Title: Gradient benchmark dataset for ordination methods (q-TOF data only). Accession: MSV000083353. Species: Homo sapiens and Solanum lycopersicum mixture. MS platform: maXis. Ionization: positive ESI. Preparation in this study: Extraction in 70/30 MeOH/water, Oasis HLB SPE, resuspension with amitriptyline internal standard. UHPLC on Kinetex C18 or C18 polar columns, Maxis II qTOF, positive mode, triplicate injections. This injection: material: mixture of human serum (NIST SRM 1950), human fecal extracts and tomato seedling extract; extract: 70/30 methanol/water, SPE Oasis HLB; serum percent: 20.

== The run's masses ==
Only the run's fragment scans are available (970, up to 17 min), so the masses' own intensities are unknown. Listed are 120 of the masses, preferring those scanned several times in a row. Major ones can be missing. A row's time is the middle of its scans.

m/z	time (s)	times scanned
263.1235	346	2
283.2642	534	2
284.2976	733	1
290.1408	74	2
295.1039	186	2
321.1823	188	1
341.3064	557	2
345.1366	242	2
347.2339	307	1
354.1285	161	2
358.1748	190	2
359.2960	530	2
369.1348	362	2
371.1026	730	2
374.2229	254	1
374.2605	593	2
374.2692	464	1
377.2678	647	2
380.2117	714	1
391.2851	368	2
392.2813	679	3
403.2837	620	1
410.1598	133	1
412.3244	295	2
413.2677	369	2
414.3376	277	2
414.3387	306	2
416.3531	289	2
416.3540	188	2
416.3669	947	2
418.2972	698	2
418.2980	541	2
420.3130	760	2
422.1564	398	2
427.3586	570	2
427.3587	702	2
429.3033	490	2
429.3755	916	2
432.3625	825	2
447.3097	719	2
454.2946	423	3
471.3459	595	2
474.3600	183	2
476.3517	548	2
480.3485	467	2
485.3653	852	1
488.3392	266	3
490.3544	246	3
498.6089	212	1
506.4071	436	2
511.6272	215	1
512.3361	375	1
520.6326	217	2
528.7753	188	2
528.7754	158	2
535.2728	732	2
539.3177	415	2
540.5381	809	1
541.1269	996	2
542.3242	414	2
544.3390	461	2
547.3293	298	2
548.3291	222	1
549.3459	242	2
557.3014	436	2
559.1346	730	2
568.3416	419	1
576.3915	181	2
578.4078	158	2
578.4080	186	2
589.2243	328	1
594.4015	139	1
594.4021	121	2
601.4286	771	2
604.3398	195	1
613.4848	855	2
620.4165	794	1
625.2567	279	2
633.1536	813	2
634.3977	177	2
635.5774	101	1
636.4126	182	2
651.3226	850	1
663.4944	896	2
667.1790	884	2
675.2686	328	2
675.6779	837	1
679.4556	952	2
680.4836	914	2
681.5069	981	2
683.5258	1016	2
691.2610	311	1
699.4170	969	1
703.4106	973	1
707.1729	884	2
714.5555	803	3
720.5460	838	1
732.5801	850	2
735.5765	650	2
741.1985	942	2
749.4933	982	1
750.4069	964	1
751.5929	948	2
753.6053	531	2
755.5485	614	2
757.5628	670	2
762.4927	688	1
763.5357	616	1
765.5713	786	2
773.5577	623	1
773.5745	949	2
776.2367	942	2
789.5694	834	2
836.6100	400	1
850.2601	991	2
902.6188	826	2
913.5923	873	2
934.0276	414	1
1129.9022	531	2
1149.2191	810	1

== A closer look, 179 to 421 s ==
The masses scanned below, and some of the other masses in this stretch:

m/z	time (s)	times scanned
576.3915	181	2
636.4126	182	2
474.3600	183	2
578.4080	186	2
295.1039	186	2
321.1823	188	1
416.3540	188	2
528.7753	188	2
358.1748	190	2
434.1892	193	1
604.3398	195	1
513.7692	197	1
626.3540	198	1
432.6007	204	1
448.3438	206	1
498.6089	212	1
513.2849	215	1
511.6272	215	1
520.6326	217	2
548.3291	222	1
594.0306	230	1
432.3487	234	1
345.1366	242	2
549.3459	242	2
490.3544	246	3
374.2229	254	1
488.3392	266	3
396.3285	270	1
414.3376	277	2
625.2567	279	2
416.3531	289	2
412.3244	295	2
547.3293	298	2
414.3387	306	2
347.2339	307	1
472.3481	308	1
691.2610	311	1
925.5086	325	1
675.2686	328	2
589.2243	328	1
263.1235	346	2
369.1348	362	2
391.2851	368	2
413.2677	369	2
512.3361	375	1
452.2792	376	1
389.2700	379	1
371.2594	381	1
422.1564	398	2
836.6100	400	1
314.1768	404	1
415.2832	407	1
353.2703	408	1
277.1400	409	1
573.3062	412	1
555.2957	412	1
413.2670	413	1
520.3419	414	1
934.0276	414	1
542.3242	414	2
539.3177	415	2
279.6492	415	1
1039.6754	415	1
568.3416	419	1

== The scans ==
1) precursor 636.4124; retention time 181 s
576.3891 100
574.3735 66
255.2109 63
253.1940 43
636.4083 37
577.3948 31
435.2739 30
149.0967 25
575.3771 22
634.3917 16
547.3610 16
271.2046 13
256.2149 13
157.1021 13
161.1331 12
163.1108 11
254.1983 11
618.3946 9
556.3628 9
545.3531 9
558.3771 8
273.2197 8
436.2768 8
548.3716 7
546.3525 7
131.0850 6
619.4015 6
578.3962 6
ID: Precursor loses C2H4O2 to 576.3891. Assigned ions: 576.3891 C33H54NO7+, 574.3735 C33H52NO7+, 255.2109 C19H27+. C35H58NO9+; most likely C35H57NO9 as [M+H]+. No structure assigned.
Candidates for C35H57NO9 [M+H]+, with the chance of each: CC(=O)OC1CC(C)CNC12OC1CC3C4CCC5CC(OC6OC(CO)C(O)C(O)C6O)CCC5(C)C4CCC3(C)C1C2C (in silico) (0.09); CC(=O)OC1CC2C3CC=C4CC(OC5OC(CO)C(O)C(O)C5O)CCC4(C)C3CCC2(C)C1C(C)(O)C1CCC(C)CN1 (in silico) (0.06); something else (0.85)

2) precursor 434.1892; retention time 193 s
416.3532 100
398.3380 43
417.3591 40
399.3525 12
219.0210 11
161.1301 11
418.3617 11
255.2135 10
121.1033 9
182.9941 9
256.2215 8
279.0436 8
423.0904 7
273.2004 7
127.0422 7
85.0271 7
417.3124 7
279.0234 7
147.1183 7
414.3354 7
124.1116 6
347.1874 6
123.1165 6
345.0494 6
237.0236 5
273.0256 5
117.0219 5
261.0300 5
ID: Fragments with one fitting formula: 124.1116 C8H14N+, 123.1165 C9H15+. No confident formula. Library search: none.

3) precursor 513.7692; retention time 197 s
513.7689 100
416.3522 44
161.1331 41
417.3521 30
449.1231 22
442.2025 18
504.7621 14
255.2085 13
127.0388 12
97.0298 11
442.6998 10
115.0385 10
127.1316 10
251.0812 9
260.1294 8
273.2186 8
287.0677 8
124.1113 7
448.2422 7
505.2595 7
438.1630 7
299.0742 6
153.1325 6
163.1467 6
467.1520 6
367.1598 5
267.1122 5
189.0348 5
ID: Fragments with one fitting formula: 161.1331 C12H17+, 115.0385 C5H7O3+. No confident formula. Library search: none.

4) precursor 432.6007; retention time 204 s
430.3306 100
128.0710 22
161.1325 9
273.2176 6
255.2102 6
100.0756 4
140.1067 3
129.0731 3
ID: Fragments with one fitting formula: 161.1325 C12H17+, 128.0710 C6H10NO2+. No confident formula. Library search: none.

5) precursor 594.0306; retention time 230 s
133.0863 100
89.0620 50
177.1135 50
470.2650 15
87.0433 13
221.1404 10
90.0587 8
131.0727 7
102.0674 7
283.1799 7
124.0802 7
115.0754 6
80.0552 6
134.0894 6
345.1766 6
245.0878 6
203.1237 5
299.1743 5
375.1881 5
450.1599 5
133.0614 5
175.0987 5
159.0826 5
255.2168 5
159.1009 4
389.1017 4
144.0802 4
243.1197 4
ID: Fragments with one fitting formula: 133.0863 C6H13O3+, 87.0433 C4H7O2+. Often a marker: 133.0863 (polyethylene glycol unit); isomers are possible. No confident formula. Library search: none.

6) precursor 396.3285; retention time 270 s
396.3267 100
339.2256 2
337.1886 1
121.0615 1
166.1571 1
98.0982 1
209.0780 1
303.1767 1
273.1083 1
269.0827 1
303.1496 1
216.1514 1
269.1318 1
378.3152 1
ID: Precursor loses H2O to 378.3152. Composition C27H42NO+; not identified further. A better scan would help confirm this.

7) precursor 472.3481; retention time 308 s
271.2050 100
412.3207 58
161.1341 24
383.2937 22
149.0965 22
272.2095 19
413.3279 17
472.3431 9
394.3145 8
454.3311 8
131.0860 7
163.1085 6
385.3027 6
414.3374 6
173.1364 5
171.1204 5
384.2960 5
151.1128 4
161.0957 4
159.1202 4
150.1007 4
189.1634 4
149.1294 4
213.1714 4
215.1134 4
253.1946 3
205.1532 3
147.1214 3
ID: Fragments with one fitting formula: 149.0965 C10H13O+, 131.0860 C10H11+. No confident formula. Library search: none.

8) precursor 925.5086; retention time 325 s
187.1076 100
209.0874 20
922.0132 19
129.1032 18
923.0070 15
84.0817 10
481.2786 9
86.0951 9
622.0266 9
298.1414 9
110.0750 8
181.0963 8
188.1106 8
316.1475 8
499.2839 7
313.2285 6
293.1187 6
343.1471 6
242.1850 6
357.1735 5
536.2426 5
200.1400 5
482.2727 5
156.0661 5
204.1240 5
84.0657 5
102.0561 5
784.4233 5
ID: Fragments with one fitting formula: 156.0661 C7H10NO3+, 129.1032 C6H13N2O+, 84.0817 C5H10N+. No confident formula. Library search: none.

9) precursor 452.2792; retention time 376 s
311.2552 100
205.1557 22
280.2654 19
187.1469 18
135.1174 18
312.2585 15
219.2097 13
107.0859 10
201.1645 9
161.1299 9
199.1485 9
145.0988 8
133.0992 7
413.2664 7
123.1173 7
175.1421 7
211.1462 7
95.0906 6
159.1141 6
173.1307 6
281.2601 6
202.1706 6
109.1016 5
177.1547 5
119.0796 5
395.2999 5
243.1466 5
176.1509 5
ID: Ion formula probably C21H43NO7P+.

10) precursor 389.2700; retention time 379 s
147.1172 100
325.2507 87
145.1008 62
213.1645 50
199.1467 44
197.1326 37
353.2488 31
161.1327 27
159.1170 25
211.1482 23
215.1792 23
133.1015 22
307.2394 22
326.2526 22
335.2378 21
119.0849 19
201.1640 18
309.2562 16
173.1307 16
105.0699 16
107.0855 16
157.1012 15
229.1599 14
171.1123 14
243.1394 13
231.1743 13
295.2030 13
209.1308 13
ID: Precursor loses 2 H2O to 353.2488, 3 H2O to 335.2378. Tentatively 3,12-Diketocholanic acid, CC(CCC(=O)O)C1CCC2C3CCC4CC(=O)CCC4(C)C3CC(=O)C12C or a related isomer (C24H36O4, [M+H]+). Class: Steroids and steroid derivatives.
Candidates for C24H36O4 [M+H]+, with the chance of each: 3,12-Diketocholanic acid, CC(CCC(=O)O)C1CCC2C3CCC4CC(=O)CCC4(C)C3CC(=O)C12C (0.40); 7,12-Dioxo-5beta-cholan-24-oic acid, CC(CCC(=O)O)C1CCC2C3C(=O)CC4CCCCC4(C)C3CC(=O)C12C (0.03); something else (0.57)

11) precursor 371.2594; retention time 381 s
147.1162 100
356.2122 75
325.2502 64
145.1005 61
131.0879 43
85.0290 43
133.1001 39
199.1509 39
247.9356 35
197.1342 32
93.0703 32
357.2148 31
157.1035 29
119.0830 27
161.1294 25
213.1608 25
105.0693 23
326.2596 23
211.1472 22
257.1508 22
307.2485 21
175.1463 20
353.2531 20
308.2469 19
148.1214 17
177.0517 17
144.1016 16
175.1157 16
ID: Comes out with scan 10, and the two masses fit one molecule, C24H36O4, as [M+H]+ there and [M+H-H2O]+ here. The ion is then C24H35O3+.

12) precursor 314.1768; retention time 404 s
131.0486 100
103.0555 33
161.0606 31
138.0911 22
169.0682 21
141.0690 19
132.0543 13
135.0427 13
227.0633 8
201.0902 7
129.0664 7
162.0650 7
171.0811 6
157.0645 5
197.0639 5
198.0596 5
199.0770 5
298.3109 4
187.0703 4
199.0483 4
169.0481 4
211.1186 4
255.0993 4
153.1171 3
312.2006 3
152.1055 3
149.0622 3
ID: Ion formula probably C19H24NO3+. A better scan would help confirm this.

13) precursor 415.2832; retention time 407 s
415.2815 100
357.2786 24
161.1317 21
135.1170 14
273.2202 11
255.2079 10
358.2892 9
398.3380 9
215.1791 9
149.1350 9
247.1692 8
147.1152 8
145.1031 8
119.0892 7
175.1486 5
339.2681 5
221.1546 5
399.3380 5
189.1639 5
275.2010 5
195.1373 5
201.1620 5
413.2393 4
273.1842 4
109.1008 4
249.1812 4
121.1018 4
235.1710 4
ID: Composition C24H40NaO4+; not identified further. Class: Steroids and steroid derivatives. A better scan would help confirm this.

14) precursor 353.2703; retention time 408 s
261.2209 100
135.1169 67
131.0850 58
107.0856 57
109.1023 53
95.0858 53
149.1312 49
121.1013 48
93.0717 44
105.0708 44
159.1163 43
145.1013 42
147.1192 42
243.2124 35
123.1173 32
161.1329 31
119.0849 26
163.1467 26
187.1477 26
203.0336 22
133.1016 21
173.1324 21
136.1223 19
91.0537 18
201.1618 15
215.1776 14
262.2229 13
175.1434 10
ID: Fragment formulas: 261.2209 C18H29O+, 135.1169 C10H15+, 131.0850 C10H11+. Likely the lipid MG 18:3 (C21H36O4, [M+H]+).

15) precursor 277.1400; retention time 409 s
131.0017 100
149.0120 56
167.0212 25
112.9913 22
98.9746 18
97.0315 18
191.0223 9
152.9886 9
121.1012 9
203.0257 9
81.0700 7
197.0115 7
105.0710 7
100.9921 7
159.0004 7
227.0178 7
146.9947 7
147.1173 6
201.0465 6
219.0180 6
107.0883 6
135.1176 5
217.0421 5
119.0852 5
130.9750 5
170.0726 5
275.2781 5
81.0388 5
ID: Probably not a sample metabolite as such: calcium adduct ion, CaC11H27NO2S+.

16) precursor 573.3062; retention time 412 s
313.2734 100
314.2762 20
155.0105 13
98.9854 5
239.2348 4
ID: Likely the lipid LPI 16:0 (C25H49O12P, [M+H]+).

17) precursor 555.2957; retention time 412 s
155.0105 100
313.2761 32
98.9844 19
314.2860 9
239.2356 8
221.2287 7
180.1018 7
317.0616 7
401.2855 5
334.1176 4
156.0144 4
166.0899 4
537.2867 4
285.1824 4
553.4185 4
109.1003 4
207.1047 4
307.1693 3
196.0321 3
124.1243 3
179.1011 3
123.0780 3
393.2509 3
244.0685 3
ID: Elutes with scan 16, and the two masses fit one molecule, C25H49O12P, as [M+H]+ there and [M+H-H2O]+ here. Likely the lipid LPI 16:0 (C25H49O12P, [M+H-H2O]+). A better scan would help confirm this.

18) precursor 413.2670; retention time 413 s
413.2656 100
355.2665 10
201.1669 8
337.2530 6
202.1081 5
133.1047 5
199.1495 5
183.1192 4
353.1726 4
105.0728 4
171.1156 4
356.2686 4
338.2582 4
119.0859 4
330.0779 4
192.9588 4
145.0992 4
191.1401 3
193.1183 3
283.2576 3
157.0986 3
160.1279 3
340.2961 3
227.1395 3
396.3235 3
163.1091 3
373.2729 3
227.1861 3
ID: Fragments: 337.2530 C24H33O+, 227.1395 C14H20NaO+, 199.1495 C15H19+, 191.1401 C11H20NaO+, 163.1091 C9H16NaO+, 119.0859 C9H11+. C24H38NaO4+; most likely C24H38O4 as [M+Na]+. No structure assigned.

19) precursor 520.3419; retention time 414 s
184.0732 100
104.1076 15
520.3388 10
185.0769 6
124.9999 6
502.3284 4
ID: [M+H]+ of LPC 18:2, C26H50NO7P (rule-based lipid annotation).

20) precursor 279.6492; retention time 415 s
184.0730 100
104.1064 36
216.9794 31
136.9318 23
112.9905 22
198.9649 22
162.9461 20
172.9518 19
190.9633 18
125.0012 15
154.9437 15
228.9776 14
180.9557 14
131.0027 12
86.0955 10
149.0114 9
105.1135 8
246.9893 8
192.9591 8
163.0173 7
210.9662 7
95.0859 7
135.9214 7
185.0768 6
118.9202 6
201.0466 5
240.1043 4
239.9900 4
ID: No confident formula. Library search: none.

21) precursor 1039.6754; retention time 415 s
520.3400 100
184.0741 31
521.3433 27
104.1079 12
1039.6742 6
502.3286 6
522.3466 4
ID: Comes out with scan 19, and the two masses fit one molecule, C26H50NO7P, as [M+H]+ there and [2M+H]+ here. The ion is then C52H101N2O14P2+.

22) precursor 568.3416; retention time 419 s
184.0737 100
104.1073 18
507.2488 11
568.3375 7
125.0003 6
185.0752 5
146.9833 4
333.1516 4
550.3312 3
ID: Assigned ions: 184.0737 C5H15NO4P+, 104.1073 C5H14NO+. A weak lead: LPC 22:6, C30H50NO7P, [M+H]+.

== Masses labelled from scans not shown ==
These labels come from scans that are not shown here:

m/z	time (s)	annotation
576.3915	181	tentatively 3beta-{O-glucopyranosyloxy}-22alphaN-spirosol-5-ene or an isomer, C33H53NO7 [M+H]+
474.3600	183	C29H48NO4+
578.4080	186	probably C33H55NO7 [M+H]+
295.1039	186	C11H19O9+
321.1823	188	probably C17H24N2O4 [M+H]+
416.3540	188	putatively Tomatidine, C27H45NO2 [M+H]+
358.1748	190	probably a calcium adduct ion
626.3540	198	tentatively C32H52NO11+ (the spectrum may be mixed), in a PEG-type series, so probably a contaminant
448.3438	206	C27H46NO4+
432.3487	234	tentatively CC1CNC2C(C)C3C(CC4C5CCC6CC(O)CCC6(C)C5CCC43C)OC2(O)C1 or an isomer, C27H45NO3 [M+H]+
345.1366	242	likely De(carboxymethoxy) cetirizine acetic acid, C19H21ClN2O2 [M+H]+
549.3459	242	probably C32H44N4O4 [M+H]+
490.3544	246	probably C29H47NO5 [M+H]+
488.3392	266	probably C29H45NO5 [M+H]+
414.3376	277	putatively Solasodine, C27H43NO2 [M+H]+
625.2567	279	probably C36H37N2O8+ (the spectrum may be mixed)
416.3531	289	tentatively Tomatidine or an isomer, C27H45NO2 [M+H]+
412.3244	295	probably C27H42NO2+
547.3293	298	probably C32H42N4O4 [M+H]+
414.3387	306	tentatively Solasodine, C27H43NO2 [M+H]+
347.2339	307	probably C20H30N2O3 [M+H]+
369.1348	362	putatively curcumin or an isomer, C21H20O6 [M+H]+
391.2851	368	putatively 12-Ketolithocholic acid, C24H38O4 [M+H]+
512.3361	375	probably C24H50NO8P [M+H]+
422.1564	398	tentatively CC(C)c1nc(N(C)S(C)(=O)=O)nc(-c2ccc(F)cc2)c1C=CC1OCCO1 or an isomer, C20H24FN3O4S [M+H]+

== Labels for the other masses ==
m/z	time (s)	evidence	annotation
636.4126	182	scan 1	probably C35H57NO9 [M+H]+
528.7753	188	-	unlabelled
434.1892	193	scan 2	unlabelled
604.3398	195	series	likely an ethoxylated polymer, in a series with steps of C2H4O
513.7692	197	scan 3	unlabelled
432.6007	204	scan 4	unlabelled
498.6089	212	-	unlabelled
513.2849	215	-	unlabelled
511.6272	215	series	likely an ethoxylated polymer, in a series with steps of C2H4O
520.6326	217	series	likely an ethoxylated polymer, in a series with steps of C2H4O
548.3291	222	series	likely an ethoxylated polymer, in a series with steps of C2H4O
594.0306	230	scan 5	unlabelled
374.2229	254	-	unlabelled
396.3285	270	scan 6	probably C27H42NO+
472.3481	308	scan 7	unlabelled
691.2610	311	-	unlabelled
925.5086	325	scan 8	unlabelled
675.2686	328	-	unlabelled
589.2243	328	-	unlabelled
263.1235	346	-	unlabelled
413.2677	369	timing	probably [M+Na]+ of the molecule that gives 391.2851 (putatively 12-Ketolithocholic acid)
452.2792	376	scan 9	tentatively C21H43NO7P+
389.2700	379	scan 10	tentatively 3,12-Diketocholanic acid or an isomer, C24H36O4 [M+H]+
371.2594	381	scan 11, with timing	probably [M+H-H2O]+ of the molecule that gives 389.2700 (tentatively 3,12-Diketocholanic acid or an isomer)
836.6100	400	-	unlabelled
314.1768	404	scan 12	tentatively C19H24NO3+
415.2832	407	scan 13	probably C24H40NaO4+
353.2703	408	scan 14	likely MG 18:3, C21H36O4 [M+H]+
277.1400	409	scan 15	probably a calcium adduct ion
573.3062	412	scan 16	likely LPI 16:0, C25H49O12P [M+H]+
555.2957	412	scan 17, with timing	probably [M+H-H2O]+ of the molecule that gives 573.3062 (likely LPI 16:0)
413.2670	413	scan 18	probably C24H38O4 [M+Na]+
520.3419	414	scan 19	LPC 18:2, C26H50NO7P [M+H]+
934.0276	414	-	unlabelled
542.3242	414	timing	probably [M+Na]+ of the molecule that gives 520.3419 (LPC 18:2)
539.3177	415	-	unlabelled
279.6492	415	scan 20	unlabelled
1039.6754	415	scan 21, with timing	probably [2M+H]+ of the molecule that gives 520.3419 (LPC 18:2)
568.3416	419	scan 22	tentatively LPC 22:6, C30H50NO7P [M+H]+

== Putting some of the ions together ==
- At 368 s, 2 masses probably come from one molecule, putatively 12-Ketolithocholic acid (C24H38O4): 391.2851 [M+H]+ and 413.2677 [M+Na]+.
- At 379 s, 2 masses probably come from one molecule, tentatively 3,12-Diketocholanic acid or an isomer (C24H36O4): 389.2700 [M+H]+ and 371.2594 [M+H-H2O]+.
- At 412 s, 2 masses probably come from one molecule, likely LPI 16:0 (C25H49O12P): 573.3062 [M+H]+ and 555.2957 [M+H-H2O]+.
- At 414 s, 3 masses probably come from one molecule, LPC 18:2 (C26H50NO7P): 520.3419 [M+H]+, 542.3242 [M+Na]+ and 1039.6754 [2M+H]+.